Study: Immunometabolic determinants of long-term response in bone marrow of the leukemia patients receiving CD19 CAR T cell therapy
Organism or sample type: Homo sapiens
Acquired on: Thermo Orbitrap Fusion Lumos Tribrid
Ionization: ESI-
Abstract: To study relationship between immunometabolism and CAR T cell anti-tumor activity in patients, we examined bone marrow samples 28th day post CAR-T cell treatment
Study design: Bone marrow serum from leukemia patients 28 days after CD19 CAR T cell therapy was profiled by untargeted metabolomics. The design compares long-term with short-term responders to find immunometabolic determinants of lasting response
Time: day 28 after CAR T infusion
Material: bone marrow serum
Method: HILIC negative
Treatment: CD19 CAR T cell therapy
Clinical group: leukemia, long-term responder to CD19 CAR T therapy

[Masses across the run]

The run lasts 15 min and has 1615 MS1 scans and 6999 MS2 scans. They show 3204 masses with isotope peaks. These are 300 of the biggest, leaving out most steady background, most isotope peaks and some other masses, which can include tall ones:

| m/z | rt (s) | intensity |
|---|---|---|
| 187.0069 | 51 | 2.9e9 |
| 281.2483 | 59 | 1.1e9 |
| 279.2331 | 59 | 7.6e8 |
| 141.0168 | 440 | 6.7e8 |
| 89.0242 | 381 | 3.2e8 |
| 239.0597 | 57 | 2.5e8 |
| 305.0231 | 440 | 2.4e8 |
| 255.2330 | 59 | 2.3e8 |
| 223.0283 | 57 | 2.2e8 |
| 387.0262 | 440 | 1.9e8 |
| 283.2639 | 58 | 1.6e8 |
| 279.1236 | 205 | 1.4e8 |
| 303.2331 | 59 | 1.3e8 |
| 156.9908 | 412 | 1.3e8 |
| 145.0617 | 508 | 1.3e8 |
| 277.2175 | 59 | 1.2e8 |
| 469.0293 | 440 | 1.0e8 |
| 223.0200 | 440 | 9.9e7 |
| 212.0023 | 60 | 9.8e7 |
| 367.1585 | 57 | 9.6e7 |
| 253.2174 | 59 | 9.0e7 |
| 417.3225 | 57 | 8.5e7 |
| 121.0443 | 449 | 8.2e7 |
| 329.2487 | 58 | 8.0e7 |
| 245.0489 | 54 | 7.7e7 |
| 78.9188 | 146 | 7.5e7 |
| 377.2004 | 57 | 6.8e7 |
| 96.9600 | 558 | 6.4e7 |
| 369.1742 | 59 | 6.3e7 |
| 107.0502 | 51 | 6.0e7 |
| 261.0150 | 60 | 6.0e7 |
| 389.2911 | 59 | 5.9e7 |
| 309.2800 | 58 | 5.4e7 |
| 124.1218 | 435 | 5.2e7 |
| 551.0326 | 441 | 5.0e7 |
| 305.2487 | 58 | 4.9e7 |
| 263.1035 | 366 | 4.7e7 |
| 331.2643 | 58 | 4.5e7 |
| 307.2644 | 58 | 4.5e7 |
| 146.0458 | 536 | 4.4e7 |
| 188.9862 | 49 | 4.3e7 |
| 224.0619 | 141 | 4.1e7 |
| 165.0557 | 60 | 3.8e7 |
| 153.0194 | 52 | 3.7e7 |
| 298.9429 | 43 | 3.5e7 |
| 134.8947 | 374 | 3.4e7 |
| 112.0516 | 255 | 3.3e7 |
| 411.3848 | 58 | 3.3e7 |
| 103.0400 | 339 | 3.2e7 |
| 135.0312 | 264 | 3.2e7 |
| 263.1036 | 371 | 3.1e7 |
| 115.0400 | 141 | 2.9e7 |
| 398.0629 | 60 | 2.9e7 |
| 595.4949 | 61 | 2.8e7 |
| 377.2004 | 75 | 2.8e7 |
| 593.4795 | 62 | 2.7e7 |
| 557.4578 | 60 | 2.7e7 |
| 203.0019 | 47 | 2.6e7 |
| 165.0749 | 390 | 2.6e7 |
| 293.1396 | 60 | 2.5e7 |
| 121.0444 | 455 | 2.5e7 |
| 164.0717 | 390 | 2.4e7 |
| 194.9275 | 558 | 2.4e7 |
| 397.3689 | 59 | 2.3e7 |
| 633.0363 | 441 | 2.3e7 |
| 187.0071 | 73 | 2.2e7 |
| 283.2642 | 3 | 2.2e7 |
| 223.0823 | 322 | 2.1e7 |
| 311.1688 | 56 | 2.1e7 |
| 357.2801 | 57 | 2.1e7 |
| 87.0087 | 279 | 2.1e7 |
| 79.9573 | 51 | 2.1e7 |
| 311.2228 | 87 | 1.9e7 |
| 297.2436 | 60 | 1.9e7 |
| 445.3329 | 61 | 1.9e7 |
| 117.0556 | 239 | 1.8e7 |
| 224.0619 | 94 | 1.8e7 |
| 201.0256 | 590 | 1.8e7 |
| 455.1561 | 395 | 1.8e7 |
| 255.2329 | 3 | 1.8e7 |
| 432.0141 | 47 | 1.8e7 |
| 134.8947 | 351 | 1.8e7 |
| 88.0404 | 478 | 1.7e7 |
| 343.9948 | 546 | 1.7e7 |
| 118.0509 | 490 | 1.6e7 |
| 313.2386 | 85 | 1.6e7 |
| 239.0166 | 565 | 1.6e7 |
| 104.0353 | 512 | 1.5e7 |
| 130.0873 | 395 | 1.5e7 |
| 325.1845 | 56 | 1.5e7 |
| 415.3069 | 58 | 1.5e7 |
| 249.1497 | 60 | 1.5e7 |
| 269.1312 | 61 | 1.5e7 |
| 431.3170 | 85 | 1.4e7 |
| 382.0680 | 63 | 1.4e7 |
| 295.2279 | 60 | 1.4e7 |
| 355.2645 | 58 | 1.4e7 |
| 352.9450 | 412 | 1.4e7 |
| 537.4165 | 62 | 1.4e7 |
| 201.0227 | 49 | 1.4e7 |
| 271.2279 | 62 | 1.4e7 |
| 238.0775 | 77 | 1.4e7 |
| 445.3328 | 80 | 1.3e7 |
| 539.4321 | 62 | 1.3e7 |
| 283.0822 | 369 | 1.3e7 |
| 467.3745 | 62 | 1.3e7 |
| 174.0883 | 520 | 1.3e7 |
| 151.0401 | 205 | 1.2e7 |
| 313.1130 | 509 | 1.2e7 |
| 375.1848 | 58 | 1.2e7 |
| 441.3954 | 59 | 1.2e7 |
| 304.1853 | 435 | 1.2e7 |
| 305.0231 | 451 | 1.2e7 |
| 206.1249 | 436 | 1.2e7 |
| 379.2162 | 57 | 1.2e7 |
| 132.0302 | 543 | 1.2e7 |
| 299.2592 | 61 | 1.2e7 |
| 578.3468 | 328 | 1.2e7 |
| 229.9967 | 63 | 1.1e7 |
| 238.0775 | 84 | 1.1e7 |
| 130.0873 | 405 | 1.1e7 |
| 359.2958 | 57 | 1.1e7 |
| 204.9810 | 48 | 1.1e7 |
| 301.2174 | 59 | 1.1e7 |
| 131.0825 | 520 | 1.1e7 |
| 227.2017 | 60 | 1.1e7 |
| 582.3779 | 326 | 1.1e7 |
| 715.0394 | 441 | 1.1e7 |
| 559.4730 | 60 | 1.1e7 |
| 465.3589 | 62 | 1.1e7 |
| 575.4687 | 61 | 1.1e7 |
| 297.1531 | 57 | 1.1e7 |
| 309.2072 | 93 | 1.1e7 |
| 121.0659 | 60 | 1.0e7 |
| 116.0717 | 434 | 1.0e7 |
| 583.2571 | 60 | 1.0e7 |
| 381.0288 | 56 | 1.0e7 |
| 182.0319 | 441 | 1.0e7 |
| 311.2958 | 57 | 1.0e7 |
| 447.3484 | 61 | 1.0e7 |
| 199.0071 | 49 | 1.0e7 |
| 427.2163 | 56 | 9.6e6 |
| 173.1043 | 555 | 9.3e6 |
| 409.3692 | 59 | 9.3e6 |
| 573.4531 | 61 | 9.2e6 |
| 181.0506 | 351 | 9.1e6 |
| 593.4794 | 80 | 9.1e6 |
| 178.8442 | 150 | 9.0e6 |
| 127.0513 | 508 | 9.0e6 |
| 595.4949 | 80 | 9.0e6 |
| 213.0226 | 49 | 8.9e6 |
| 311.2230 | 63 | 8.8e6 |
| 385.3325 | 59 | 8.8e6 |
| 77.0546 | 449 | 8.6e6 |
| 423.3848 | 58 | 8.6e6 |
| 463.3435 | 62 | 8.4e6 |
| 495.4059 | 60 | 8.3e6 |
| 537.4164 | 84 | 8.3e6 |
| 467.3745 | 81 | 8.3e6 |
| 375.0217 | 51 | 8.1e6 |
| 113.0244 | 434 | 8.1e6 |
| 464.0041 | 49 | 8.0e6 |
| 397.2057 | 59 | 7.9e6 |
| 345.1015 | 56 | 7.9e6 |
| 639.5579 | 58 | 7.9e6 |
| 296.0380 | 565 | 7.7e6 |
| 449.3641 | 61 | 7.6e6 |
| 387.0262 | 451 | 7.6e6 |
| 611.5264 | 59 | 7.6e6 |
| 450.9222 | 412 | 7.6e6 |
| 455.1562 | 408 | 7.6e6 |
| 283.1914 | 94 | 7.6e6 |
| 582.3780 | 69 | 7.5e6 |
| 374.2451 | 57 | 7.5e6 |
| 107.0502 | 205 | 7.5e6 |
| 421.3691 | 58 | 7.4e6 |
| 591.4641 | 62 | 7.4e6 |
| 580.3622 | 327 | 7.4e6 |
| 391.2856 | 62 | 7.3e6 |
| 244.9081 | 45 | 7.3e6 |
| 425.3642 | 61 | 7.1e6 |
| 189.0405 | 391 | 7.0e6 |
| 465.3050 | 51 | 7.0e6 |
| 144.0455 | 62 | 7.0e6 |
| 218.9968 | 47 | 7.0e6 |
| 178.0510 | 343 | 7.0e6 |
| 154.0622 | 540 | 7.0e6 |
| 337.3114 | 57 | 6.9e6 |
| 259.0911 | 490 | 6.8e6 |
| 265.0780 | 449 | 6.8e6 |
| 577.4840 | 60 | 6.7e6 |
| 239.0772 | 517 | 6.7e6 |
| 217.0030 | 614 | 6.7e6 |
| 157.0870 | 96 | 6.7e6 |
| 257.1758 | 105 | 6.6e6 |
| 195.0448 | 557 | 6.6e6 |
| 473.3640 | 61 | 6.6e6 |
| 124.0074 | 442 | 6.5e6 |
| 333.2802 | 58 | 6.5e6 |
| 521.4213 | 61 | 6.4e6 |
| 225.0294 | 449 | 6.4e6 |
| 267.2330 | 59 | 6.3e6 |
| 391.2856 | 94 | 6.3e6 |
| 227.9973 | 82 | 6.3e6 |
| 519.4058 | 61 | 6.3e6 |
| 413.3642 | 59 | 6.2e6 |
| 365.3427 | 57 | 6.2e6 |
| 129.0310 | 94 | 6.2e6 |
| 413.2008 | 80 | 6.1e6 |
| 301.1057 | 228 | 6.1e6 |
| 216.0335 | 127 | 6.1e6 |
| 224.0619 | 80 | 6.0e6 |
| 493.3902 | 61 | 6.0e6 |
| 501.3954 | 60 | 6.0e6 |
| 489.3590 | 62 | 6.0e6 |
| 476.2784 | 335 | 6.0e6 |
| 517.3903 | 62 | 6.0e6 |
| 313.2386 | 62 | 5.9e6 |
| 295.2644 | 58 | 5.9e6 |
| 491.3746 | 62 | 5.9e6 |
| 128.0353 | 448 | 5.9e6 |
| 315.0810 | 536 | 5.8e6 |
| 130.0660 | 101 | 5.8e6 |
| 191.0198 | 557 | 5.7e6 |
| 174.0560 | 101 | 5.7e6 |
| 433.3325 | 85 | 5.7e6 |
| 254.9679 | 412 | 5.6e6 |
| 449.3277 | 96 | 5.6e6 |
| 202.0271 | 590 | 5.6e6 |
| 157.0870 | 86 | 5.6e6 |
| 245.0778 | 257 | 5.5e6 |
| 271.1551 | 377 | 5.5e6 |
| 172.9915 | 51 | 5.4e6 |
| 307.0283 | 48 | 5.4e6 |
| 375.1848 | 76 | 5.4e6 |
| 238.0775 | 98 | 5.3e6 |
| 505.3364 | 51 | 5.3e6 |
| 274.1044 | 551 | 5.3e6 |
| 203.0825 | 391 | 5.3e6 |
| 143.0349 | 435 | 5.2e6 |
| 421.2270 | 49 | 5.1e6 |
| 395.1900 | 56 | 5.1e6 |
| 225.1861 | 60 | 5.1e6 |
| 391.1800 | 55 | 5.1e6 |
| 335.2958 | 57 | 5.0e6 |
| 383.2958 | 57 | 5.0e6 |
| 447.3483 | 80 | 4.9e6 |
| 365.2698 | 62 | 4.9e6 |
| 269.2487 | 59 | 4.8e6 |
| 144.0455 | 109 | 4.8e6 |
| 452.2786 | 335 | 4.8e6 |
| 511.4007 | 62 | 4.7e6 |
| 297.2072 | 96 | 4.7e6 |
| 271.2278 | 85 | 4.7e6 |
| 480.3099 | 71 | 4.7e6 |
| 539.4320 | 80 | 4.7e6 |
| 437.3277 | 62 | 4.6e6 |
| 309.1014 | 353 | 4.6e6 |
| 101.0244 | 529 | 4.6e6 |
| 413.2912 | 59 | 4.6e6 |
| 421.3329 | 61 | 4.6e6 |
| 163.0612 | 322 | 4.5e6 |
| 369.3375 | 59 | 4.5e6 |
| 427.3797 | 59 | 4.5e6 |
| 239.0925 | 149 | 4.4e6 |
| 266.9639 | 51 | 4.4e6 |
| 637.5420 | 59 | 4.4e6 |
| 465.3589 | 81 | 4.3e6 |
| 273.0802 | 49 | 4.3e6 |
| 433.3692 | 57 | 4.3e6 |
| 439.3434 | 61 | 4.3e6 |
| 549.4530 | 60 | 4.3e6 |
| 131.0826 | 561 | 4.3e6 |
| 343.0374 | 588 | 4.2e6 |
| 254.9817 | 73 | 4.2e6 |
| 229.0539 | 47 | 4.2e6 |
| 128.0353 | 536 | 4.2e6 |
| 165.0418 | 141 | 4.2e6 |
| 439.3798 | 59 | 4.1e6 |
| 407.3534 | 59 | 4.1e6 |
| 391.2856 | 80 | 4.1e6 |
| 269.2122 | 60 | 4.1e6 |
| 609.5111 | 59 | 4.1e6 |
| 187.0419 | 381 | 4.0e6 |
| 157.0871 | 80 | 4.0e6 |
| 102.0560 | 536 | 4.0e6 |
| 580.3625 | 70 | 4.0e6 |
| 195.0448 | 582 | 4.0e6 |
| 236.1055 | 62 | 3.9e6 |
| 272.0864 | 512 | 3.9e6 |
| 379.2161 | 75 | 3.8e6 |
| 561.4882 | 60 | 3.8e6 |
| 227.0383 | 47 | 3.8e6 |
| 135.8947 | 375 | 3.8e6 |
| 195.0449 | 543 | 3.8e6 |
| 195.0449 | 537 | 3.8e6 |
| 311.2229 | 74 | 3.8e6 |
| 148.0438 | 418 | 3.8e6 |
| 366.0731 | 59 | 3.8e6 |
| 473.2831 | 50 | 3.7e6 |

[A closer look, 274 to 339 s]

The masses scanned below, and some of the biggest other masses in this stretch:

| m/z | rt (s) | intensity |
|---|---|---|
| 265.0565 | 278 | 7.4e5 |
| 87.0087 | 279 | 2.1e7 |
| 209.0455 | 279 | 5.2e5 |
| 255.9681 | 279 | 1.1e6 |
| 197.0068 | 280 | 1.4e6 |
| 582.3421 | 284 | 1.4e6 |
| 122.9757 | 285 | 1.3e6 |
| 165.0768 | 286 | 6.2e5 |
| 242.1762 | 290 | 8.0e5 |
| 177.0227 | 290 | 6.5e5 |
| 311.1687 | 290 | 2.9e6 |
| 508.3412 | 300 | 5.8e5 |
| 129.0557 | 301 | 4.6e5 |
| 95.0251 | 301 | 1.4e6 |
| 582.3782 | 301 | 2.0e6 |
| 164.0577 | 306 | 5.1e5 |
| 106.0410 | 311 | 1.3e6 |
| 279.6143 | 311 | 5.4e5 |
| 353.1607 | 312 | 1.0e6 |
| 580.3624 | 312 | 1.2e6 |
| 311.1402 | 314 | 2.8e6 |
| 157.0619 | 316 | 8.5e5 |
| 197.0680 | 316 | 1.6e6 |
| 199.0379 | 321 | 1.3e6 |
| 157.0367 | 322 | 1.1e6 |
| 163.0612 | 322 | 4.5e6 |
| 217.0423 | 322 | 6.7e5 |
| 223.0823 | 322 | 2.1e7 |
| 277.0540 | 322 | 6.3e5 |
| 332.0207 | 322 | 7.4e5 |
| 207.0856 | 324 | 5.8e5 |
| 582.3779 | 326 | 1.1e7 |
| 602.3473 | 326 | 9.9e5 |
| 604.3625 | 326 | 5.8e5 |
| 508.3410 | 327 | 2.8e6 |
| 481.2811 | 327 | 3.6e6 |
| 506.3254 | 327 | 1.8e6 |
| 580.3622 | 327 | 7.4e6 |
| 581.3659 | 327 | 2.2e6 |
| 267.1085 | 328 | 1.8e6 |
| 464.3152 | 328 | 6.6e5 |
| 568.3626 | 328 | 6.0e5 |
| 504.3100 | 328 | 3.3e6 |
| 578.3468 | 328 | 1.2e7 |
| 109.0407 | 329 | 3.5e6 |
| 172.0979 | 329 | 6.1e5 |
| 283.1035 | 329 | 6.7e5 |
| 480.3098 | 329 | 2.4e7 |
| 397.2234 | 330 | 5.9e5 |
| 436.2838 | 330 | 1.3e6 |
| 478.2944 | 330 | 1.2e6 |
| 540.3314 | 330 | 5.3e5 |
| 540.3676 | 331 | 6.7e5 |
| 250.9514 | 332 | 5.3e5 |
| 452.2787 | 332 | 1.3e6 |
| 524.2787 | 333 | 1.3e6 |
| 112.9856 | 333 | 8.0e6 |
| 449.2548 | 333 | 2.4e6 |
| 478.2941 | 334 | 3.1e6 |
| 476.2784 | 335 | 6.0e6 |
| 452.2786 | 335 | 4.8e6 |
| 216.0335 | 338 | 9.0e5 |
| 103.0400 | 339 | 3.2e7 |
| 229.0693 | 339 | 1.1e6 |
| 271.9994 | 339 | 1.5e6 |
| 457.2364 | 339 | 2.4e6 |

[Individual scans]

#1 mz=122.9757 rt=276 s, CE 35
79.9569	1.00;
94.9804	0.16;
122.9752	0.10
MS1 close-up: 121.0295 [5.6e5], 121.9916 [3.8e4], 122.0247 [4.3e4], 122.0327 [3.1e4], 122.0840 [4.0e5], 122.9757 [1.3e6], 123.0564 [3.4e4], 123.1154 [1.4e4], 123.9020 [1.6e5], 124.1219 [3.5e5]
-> Likely formula C2H4O4S ([M-H]-, ion C2H3O4S-). (p = 1.00).
Possible structures for C2H4O4S [M-H]- (probability): Sulfoacetaldehyde, O=CCS(=O)(=O)O, p=48%; oxirane-2-sulfonic acid, O=S(=O)(O)C1CO1, p=4%; other, p=48%
Peaks: 94.9804 = CH3O3S- (loss of CO); 122.9752 = C2H3O4S- precursor

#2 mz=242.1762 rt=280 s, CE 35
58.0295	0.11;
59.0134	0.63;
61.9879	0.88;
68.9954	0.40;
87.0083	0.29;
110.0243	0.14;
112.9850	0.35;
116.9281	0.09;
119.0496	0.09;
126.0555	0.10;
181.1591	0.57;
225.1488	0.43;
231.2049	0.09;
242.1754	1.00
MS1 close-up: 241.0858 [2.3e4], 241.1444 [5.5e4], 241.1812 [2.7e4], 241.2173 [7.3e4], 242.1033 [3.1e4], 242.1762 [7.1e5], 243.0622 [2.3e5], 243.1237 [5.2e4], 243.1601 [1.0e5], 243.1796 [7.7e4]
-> The ion is C13H24NO3-. (p = 0.97).
Peaks: 58.0295 = C2H4NO-; 59.0134 = C2H3O2-; 87.0083 = C3H3O3-; 110.0243 = C5H4NO2-; 119.0496 = C8H7O-; 126.0555 = C6H8NO2-; 181.1591 = C12H21O- (loss of CH3NO2); 225.1488 = C13H21O3- (loss of NH3); 242.1754 = C13H24NO3- precursor

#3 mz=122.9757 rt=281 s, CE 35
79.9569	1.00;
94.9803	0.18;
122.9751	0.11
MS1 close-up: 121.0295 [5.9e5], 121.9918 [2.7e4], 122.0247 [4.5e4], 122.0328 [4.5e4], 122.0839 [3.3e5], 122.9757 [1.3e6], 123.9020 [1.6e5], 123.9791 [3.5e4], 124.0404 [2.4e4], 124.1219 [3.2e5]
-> Likely formula C2H4O4S ([M-H]-, ion C2H3O4S-). (p = 1.00). Likely class: Organic sulfonic acids and derivatives.
Possible structures for C2H4O4S [M-H]- (probability): Sulfoacetaldehyde, O=CCS(=O)(=O)O, p=48%; oxirane-2-sulfonic acid, O=S(=O)(O)C1CO1, p=4%; other, p=48%
Peaks: 94.9803 = CH3O3S- (loss of CO); 122.9751 = C2H3O4S- precursor

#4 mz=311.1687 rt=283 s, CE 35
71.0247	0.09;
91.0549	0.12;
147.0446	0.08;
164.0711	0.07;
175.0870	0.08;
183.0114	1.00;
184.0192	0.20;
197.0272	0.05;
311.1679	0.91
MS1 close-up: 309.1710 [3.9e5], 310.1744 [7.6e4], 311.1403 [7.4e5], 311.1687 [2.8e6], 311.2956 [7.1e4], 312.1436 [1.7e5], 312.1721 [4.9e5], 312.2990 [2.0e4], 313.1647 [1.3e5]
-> Likely formula C17H28O3S ([M-H]-, ion C17H27O3S-). (p = 1.00). Likely class: Benzene and substituted derivatives.
Possible structures for C17H28O3S [M-H]- (probability): 4-undecan-6-ylbenzenesulfonic acid, CCCCCC(CCCCC)c1ccc(S(=O)(=O)O)cc1, p=4%; 4-undecan-2-ylbenzenesulfonic acid, CCCCCCCCCC(C)c1ccc(S(=O)(=O)O)cc1, p=4%; 4-undecan-3-ylbenzenesulfonic acid, CCCCCCCCC(CC)c1ccc(S(=O)(=O)O)cc1, p=3%; C11-LAS, CCCCCCC(CCCC)c1ccc(S(=O)(=O)O)cc1, p=3%; other, p=86%
Peaks: 91.0549 = C7H7-; 147.0446 = C9H7O2-; 183.0114 = C8H7O3S-; 184.0192 = C8H8O3S-•; 197.0272 = C9H9O3S-; 311.1679 = C17H27O3S- precursor

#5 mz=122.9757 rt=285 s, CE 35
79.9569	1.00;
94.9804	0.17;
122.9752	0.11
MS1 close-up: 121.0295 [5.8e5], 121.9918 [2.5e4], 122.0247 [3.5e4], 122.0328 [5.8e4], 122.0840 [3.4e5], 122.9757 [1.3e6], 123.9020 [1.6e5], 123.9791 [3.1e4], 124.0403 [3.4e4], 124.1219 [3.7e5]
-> Likely formula C2H4O4S ([M-H]-, ion C2H3O4S-). (p = 1.00). Likely class: Organic sulfonic acids and derivatives.
Possible structures for C2H4O4S [M-H]- (probability): Sulfoacetaldehyde, O=CCS(=O)(=O)O, p=48%; oxirane-2-sulfonic acid, O=S(=O)(O)C1CO1, p=4%; other, p=48%
Peaks: 94.9804 = CH3O3S- (loss of CO); 122.9752 = C2H3O4S- precursor

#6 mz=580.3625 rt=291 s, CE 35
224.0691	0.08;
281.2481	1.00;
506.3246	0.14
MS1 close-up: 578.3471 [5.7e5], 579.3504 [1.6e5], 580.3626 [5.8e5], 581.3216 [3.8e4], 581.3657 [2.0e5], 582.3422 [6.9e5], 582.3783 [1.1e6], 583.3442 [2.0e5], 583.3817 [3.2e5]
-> Likely formula C26H52NO7P ([M+CH3COO]-, ion C28H55NO9P-). (p = 0.95). Likely class: Glycerophospholipids.
Peaks: 224.0691 = C7H15NO5P-; 281.2481 = C18H33O2-

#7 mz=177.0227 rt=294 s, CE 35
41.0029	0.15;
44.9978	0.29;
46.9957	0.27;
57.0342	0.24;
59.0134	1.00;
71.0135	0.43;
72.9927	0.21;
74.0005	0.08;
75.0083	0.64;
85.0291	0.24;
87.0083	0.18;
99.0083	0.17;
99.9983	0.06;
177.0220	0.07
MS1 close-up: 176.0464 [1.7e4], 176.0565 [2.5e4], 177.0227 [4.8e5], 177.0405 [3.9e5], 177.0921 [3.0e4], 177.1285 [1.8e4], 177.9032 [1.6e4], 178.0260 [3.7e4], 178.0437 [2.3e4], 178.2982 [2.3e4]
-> Likely formula C6H10O4S ([M-H]-, ion C6H9O4S-). (p = 0.91). Likely class: Organooxygen compounds.
Possible structures for C6H10O4S [M-H]- (probability): 2,3-dihydroxy-5-methylthio-4-pentenoic acid, CSC=CC(O)C(O)C(=O)O, p=13%; CSCC1OC(=O)C(O)C1O (in silico), p=10%; 3-hydroxy-5-methylsulfanyloxolane-2-carboxylic acid, CSC1CC(O)C(C(=O)O)O1, p=4%; other, p=73%
Peaks: 41.0029 = C2HO-; 44.9978 = CHO2-; 46.9957 = CH3S-; 57.0342 = C3H5O-; 59.0134 = C2H3O2-; 71.0135 = C3H3O2-; 72.9927 = C2HO3-; 75.0083 = C2H3O3-; 85.0291 = C4H5O2- (loss of C2H4O2S); 87.0083 = C3H3O3- (loss of C3H6OS); 99.0083 = C4H3O3- (loss of C2H6OS); 177.0220 = C6H9O4S- precursor

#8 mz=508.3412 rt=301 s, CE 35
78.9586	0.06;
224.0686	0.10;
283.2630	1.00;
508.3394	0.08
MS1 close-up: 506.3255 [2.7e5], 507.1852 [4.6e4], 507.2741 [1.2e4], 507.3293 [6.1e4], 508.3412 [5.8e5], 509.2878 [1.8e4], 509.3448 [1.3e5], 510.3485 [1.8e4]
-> Tentatively CCCCCCCCCCCCCCCCCC(=O)OCC(O)COP(=O)(O)OCCN(C)C or a related isomer (C25H52NO7P, [M-H]-). (p = 0.53). Likely class: Glycerophospholipids.
Possible structures for C25H52NO7P [M-H]- (probability): CCCCCCCCCCCCCCCCCC(=O)OCC(O)COP(=O)(O)OCCN(C)C, p=29%; other, p=71%
Peaks: 78.9586 = O3P-; 224.0686 = C7H15NO5P-; 283.2630 = C18H35O2-; 508.3394 = C25H51NO7P- precursor

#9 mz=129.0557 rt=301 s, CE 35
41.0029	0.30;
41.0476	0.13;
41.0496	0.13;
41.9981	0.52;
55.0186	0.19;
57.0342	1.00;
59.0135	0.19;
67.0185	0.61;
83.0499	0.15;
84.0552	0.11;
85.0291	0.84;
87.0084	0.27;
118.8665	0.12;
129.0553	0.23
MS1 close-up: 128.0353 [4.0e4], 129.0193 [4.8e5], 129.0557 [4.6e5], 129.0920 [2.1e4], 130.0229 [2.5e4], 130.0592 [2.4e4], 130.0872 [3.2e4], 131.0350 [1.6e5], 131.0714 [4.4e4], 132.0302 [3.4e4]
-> The ion is C6H9O3-. (p = 1.00).
Peaks: 41.0029 = C2HO- (loss of C4H8O2); 55.0186 = C3H3O- (loss of C3H6O2); 57.0342 = C3H5O- (loss of C3H4O2); 59.0135 = C2H3O2- (loss of C4H6O); 67.0185 = C4H3O- (loss of C2H6O2); 83.0499 = C5H7O- (loss of CH2O2); 85.0291 = C4H5O2- (loss of C2H4O); 87.0084 = C3H3O3- (loss of C3H6); 129.0553 = C6H9O3- precursor

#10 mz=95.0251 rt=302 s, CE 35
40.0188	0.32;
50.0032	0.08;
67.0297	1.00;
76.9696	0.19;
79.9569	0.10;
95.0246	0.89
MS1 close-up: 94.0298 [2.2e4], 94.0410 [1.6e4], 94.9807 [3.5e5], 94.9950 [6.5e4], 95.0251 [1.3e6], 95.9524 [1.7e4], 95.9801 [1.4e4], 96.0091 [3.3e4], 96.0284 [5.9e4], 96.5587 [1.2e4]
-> Likely formula C4H4N2O ([M-H]-, ion C4H3N2O-). (p = 0.99).
Possible structures for C4H4N2O [M-H]- (probability): 1H-imidazole-5-carbaldehyde, O=Cc1cnc[nH]1, p=24%; 2-Hydroxypyrazine, O=c1cncc[nH]1, p=3%; other, p=73%
Peaks: 40.0188 = C2H2N- (loss of C2HNO); 50.0032 = C3N- (loss of CH3NO); 67.0297 = C3H3N2- (loss of CO); 95.0246 = C4H3N2O- precursor

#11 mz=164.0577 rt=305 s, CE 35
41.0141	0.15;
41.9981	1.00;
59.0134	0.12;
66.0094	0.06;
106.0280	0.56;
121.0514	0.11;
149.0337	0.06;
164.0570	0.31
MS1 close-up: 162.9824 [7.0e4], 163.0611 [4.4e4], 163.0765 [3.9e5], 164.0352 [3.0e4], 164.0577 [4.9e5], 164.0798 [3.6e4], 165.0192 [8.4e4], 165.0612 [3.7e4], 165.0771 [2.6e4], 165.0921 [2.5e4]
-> Formula C6H7N5O, ion [M-H]-. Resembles 7-MeG (Cn1cnc2[nH]c(N)nc(=O)c21) but not peak for peak; possibly an isomer.
Peaks: 41.9981 = CNO-; 106.0280 = C4H2N4-•; 121.0514 = C5H5N4- (loss of HNCO); 164.0570 = C6H6N5O- precursor

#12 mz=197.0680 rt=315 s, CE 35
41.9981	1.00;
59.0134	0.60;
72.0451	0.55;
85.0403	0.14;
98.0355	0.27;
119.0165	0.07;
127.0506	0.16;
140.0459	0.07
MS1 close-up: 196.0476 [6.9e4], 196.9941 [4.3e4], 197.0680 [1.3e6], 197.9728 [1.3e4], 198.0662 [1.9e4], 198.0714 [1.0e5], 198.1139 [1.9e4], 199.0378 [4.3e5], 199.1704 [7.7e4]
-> Level 3: C7H10N4O3 | [M-H]- | 5-Acetylamino-6-amino-3-methyluracil or isomer | CC(=O)Nc1c(N)[nH]c(=O)n(C)c1=O. Belongs to Organic nitrogen compounds > Organonitrogen compounds.
Peaks: 41.9981 = CNO-; 72.0451 = C3H6NO-; 85.0403 = C3H5N2O-; 98.0355 = C3H4N3O- (loss of C4H5NO2); 127.0506 = C5H7N2O2- (loss of C2H2N2O); 140.0459 = C5H6N3O2- (loss of C2H3NO)

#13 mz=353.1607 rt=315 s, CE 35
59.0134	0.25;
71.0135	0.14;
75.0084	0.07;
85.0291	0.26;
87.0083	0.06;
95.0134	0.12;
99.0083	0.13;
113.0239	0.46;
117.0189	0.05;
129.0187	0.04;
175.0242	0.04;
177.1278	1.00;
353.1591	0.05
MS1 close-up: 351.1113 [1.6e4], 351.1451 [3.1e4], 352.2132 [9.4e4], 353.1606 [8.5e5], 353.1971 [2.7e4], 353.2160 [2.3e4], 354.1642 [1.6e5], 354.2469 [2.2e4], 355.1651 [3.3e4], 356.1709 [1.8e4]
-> Likely formula C18H26O7 ([M-H]-, ion C18H25O7-). (p = 0.98).
Possible structures for C18H26O7 [M-H]- (probability): Propofol .beta.-Glucuronide, CC(C)c1cccc(C(C)C)c1OC1OC(C(=O)O)C(O)C(O)C1O, p=50%; CCCCCCc1ccc(OC2OC(C(=O)O)C(O)C(O)C2O)cc1 (in silico), p=3%; other, p=47%
Peaks: 59.0134 = C2H3O2-; 71.0135 = C3H3O2-; 75.0084 = C2H3O3-; 85.0291 = C4H5O2-; 87.0083 = C3H3O3-; 95.0134 = C5H3O2-; 99.0083 = C4H3O3-; 113.0239 = C5H5O3-; 117.0189 = C4H5O4-; 129.0187 = C5H5O4-; 175.0242 = C6H7O6-; 177.1278 = C12H17O-; 353.1591 = C18H25O7- precursor

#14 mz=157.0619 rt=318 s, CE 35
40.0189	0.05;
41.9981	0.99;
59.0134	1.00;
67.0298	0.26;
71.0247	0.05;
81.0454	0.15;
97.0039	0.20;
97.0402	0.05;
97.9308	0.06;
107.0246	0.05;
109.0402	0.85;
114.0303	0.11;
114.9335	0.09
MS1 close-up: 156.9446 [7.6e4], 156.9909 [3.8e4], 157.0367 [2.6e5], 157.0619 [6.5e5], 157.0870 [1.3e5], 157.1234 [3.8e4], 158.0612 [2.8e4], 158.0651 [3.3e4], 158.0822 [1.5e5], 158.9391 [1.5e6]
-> Likely formula C6H10N2O3 ([M-H]-, ion C6H9N2O3-). (p = 0.98). Likely class: Azoles.
Possible structures for C6H10N2O3 [M-H]- (probability): 1-(1H-imidazol-4-yl)propane-1,2,3-triol, OCC(O)C(O)c1c[nH]cn1, p=48%; 1-(1H-pyrazol-4-yl)propane-1,2,3-triol, OCC(O)C(O)c1cn[nH]c1, p=4%; other, p=48%
Peaks: 40.0189 = C2H2N-; 41.9981 = CNO-; 59.0134 = C2H3O2- (loss of C4H6N2O); 67.0298 = C3H3N2- (loss of C3H6O3); 71.0247 = C2H3N2O- (loss of C4H6O2); 81.0454 = C4H5N2- (loss of C2H4O3); 97.0039 = C3HN2O2- (loss of C3H8O); 97.0402 = C4H5N2O- (loss of C2H4O2); 107.0246 = C5H3N2O-; 109.0402 = C5H5N2O- (loss of CH4O2)

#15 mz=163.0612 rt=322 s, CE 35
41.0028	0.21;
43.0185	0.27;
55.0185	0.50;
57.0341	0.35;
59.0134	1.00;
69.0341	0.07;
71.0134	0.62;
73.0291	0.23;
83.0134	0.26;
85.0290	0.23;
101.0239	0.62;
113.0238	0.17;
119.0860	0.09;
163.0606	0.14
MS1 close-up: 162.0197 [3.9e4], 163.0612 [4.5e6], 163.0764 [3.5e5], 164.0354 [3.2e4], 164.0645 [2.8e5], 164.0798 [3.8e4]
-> The ion is C6H11O5-. (p = 1.00). Likely class: Organooxygen compounds.
Peaks: 41.0028 = C2HO-; 43.0185 = C2H3O-; 55.0185 = C3H3O-; 57.0341 = C3H5O-; 59.0134 = C2H3O2-; 69.0341 = C4H5O- (loss of C2H6O4); 71.0134 = C3H3O2- (loss of C3H8O3); 73.0291 = C3H5O2- (loss of C3H6O3); 83.0134 = C4H3O2-; 85.0290 = C4H5O2- (loss of C2H6O3); 101.0239 = C4H5O3- (loss of C2H6O2); 113.0238 = C5H5O3-; 163.0606 = C6H11O5- precursor

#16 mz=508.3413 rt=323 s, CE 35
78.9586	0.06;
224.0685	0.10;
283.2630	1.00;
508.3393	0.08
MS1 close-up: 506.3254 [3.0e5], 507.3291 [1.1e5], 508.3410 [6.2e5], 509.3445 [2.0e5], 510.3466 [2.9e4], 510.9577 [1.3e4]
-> The ion is C25H51NO7P-. (p = 1.00). Likely class: Glycerophospholipids.
Peaks: 78.9586 = O3P-; 224.0685 = C7H15NO5P-; 283.2630 = C18H35O2-; 508.3393 = C25H51NO7P- precursor

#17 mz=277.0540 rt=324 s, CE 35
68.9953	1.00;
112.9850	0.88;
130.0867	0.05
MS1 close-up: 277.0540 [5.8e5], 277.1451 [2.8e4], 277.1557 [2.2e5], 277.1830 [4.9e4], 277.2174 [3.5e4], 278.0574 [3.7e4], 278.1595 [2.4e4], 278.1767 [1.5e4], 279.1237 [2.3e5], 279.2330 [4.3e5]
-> Comes out with scan 15, and the two masses fit one molecule, C6H12O5, as [M-H]- there and [M+CF3COO]- here. That would make the ion C8H12F3O7-.
Peaks: 68.9953 = CF3-; 112.9850 = C2F3O2-

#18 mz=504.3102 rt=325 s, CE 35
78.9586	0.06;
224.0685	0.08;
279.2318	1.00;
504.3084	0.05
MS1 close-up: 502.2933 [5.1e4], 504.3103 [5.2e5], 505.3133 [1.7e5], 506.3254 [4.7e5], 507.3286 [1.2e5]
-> The ion is C25H47NO7P-. (p = 1.00). Likely class: Glycerophospholipids.
Peaks: 78.9586 = O3P-; 224.0685 = C7H15NO5P-; 279.2318 = C18H31O2-; 504.3084 = C25H47NO7P- precursor

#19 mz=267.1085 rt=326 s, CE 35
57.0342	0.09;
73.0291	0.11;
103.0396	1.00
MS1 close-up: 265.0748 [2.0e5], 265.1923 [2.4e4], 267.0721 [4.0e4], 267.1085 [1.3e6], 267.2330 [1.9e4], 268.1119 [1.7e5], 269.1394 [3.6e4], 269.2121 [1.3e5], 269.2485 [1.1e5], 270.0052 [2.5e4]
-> The ion is C10H19O8-. (p = 0.99).
Peaks: 57.0342 = C3H5O-; 73.0291 = C3H5O2-; 103.0396 = C4H7O3-

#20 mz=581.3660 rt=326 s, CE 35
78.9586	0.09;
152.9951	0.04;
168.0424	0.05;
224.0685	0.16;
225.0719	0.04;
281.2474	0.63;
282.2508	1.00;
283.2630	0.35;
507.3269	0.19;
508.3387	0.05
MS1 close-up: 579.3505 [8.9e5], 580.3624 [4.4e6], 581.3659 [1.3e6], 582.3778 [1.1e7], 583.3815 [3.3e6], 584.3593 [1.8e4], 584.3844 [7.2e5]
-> Tentative composition C28H55NO9P-. The selected precursor is its M+1 isotope peak.

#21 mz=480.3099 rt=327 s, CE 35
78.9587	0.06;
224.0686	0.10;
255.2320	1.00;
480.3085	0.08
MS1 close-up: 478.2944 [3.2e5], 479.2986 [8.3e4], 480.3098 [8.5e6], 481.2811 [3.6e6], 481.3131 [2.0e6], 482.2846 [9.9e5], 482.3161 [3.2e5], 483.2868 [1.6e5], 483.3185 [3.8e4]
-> Likely formula C23H48NO7P ([M-H]-, ion C23H47NO7P-). (p = 0.99). Likely class: Glycerophospholipids.
Peaks: 78.9587 = O3P-; 224.0686 = C7H15NO5P-; 255.2320 = C16H31O2-; 480.3085 = C23H47NO7P- precursor

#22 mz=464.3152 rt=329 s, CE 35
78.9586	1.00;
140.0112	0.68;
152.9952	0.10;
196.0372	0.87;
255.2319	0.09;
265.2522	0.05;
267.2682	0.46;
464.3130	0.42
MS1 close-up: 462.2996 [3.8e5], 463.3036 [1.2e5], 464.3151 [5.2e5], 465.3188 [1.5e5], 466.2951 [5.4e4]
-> The ion is C23H47NO6P-. (p = 1.00). Likely class: Glycerophospholipids.
Peaks: 78.9586 = O3P-; 140.0112 = C2H7NO4P-; 152.9952 = C3H6O5P-; 196.0372 = C5H11NO5P-; 255.2319 = C16H31O2-; 265.2522 = C18H33O-; 267.2682 = C18H35O-; 464.3130 = C23H47NO6P- precursor

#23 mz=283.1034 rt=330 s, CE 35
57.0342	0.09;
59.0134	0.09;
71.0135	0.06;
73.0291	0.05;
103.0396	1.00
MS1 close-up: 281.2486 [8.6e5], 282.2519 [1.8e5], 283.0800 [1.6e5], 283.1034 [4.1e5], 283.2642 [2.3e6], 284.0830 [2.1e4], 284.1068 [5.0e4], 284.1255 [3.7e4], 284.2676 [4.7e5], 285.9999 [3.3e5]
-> The ion is C10H19O9-. (p = 0.99).
Peaks: 57.0342 = C3H5O-; 59.0134 = C2H3O2-; 71.0135 = C3H3O2-; 73.0291 = C3H5O2-; 103.0396 = C4H7O3-

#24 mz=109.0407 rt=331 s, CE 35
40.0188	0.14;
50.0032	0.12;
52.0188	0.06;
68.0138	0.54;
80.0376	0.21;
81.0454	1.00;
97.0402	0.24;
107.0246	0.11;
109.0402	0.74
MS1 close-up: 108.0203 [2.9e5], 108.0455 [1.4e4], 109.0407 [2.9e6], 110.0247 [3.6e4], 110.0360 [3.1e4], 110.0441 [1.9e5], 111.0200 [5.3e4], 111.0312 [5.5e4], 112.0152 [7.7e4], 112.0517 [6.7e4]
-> The ion is C5H5N2O-. (p = 1.00).
Peaks: 40.0188 = C2H2N- (loss of C3H3NO); 50.0032 = C3N- (loss of C2H5NO); 52.0188 = C3H2N- (loss of C2H3NO); 68.0138 = C3H2NO- (loss of C2H3N); 80.0376 = C4H4N2-•; 81.0454 = C4H5N2- (loss of CO); 109.0402 = C5H5N2O- precursor

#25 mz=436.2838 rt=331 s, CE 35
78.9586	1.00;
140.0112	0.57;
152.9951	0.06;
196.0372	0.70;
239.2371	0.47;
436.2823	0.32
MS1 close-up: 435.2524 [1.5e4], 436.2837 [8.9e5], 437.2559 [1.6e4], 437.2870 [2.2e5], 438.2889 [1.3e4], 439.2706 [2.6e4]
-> The ion is C21H43NO6P-. (p = 1.00).
Peaks: 78.9586 = O3P-; 140.0112 = C2H7NO4P-; 152.9951 = C3H6O5P-; 196.0372 = C5H11NO5P-; 239.2371 = C16H31O-; 436.2823 = C21H43NO6P- precursor

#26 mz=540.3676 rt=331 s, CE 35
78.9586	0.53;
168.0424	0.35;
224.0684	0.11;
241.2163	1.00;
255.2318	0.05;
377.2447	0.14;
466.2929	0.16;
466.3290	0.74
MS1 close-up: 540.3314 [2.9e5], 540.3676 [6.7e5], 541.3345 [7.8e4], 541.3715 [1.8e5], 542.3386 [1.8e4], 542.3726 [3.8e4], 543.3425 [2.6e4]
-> Formula only (level 4): ion C26H55NO8P-; adduct uncertain.
Peaks: 78.9586 = O3P-; 168.0424 = C4H11NO4P-; 224.0684 = C7H15NO5P-; 241.2163 = C15H29O2-; 255.2318 = C16H31O2-; 377.2447 = C19H38O5P-; 466.2929 = C22H45NO7P- (loss of C4H10O); 466.3290 = C23H49NO6P- (loss of C3H6O2)

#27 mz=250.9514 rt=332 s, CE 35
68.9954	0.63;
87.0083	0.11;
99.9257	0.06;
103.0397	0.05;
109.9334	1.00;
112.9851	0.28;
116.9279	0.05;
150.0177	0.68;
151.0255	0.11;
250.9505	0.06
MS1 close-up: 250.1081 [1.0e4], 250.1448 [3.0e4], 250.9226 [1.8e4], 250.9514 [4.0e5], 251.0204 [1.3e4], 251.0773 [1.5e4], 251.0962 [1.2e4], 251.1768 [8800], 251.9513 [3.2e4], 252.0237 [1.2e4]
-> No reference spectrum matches. No confident formula.

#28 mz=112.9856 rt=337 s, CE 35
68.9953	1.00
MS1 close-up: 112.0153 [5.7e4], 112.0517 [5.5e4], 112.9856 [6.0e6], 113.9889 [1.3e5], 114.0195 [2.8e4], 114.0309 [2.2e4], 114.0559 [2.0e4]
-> [M-H]- of C2HF3O2, probably Trifluoroacetic acid, O=C(O)C(F)(F)F. (p = 0.76). Likely class: Carboxylic acids and derivatives.
Possible structures for C2HF3O2 [M-H]- (probability): Trifluoroacetic acid, O=C(O)C(F)(F)F, p=76%; other, p=24%
Peaks: 68.9953 = CF3- (loss of CO2)

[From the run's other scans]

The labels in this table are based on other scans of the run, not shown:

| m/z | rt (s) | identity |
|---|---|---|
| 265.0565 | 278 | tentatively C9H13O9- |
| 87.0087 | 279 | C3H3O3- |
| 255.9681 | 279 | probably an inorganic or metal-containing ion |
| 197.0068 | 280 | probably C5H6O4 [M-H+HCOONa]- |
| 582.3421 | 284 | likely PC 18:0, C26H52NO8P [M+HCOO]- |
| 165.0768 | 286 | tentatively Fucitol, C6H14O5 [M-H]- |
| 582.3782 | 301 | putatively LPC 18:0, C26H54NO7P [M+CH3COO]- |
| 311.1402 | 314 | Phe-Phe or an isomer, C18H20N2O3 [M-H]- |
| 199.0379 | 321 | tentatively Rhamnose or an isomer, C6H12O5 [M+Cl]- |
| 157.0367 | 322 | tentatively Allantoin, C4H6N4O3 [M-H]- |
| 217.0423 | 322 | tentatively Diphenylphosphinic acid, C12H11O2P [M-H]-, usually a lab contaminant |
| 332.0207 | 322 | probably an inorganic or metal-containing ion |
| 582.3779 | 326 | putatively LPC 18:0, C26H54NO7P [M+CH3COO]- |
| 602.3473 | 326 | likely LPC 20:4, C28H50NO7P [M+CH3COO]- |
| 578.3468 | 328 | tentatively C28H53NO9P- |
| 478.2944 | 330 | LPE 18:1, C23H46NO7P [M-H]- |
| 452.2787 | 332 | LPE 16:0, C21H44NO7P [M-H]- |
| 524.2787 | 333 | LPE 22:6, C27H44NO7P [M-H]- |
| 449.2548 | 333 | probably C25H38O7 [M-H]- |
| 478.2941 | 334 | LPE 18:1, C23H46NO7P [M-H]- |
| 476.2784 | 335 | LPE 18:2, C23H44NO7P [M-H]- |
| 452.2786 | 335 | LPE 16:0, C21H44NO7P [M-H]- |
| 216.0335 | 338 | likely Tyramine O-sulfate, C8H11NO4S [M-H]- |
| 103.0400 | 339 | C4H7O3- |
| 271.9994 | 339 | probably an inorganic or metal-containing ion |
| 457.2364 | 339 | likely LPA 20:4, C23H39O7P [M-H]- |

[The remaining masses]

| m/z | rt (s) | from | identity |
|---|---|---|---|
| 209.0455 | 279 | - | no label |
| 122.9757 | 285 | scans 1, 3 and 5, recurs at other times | probably C2H4O4S [M-H]- (perhaps background, or a peak's tail) |
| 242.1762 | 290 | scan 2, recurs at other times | C13H24NO3- (perhaps background, or a peak's tail) |
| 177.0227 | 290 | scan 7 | probably C6H10O4S [M-H]- |
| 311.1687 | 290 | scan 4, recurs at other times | probably C17H28O3S [M-H]- (perhaps background, or a peak's tail) |
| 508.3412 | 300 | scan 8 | tentatively CCCCCCCCCCCCCCCCCC(=O)OCC(O)COP(=O)(O)OCCN(C)C or an isomer, C25H52NO7P [M-H]- |
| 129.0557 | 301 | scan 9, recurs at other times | C6H9O3- (perhaps background, or a peak's tail) |
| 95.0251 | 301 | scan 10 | probably C4H4N2O [M-H]- |
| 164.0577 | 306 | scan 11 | tentatively 7-MeG or an isomer, C6H7N5O [M-H]- |
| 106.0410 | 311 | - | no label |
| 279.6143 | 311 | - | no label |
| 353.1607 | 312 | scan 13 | probably C18H26O7 [M-H]- |
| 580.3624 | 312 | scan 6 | probably C26H52NO7P [M+CH3COO]- |
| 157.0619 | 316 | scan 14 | probably C6H10N2O3 [M-H]- |
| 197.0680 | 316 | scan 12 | tentatively 5-Acetylamino-6-amino-3-methyluracil or an isomer, C7H10N4O3 [M-H]- |
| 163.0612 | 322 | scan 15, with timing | probably [M-H]- of the molecule that gives 199.0379 (tentatively Rhamnose or an isomer) |
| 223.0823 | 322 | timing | probably [M+CH3COO]- of the molecule that gives 199.0379 (tentatively Rhamnose or an isomer) |
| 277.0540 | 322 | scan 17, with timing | probably [M+CF3COO]- of the molecule that gives 199.0379 (tentatively Rhamnose or an isomer) |
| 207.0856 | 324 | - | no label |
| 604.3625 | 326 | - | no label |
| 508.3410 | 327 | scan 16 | C25H51NO7P- |
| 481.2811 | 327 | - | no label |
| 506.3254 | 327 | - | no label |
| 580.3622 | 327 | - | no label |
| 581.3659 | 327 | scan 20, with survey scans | probably an isotope peak of 580.3622 |
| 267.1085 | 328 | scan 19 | C10H19O8- |
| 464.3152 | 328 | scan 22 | C23H47NO6P- |
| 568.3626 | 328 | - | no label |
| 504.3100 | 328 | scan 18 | C25H47NO7P- |
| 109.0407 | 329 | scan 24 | C5H5N2O- |
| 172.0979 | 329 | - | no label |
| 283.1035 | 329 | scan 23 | C10H19O9- |
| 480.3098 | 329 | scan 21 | probably C23H48NO7P [M-H]- |
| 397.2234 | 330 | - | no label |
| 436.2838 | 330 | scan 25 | C21H43NO6P- |
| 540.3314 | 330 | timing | probably [M+CH3COO]- of the molecule that gives 480.3098 (C23H48NO7P) |
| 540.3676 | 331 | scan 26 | C26H55NO8P- |
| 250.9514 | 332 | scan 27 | no label |
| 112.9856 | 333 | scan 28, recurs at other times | likely Trifluoroacetic acid, C2HF3O2 [M-H]-, usually a lab contaminant (perhaps background, or a peak's tail) |
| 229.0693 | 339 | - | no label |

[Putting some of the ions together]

- At 321 s, 4 masses probably come from one molecule, tentatively Rhamnose or an isomer (C6H12O5): 199.0379 [M+Cl]-, 163.0612 [M-H]-, 223.0823 [M+CH3COO]- and 277.0540 [M+CF3COO]-.
- At 329 s, 2 masses probably come from one molecule, C23H48NO7P: 480.3098 [M-H]- and 540.3314 [M+CH3COO]-.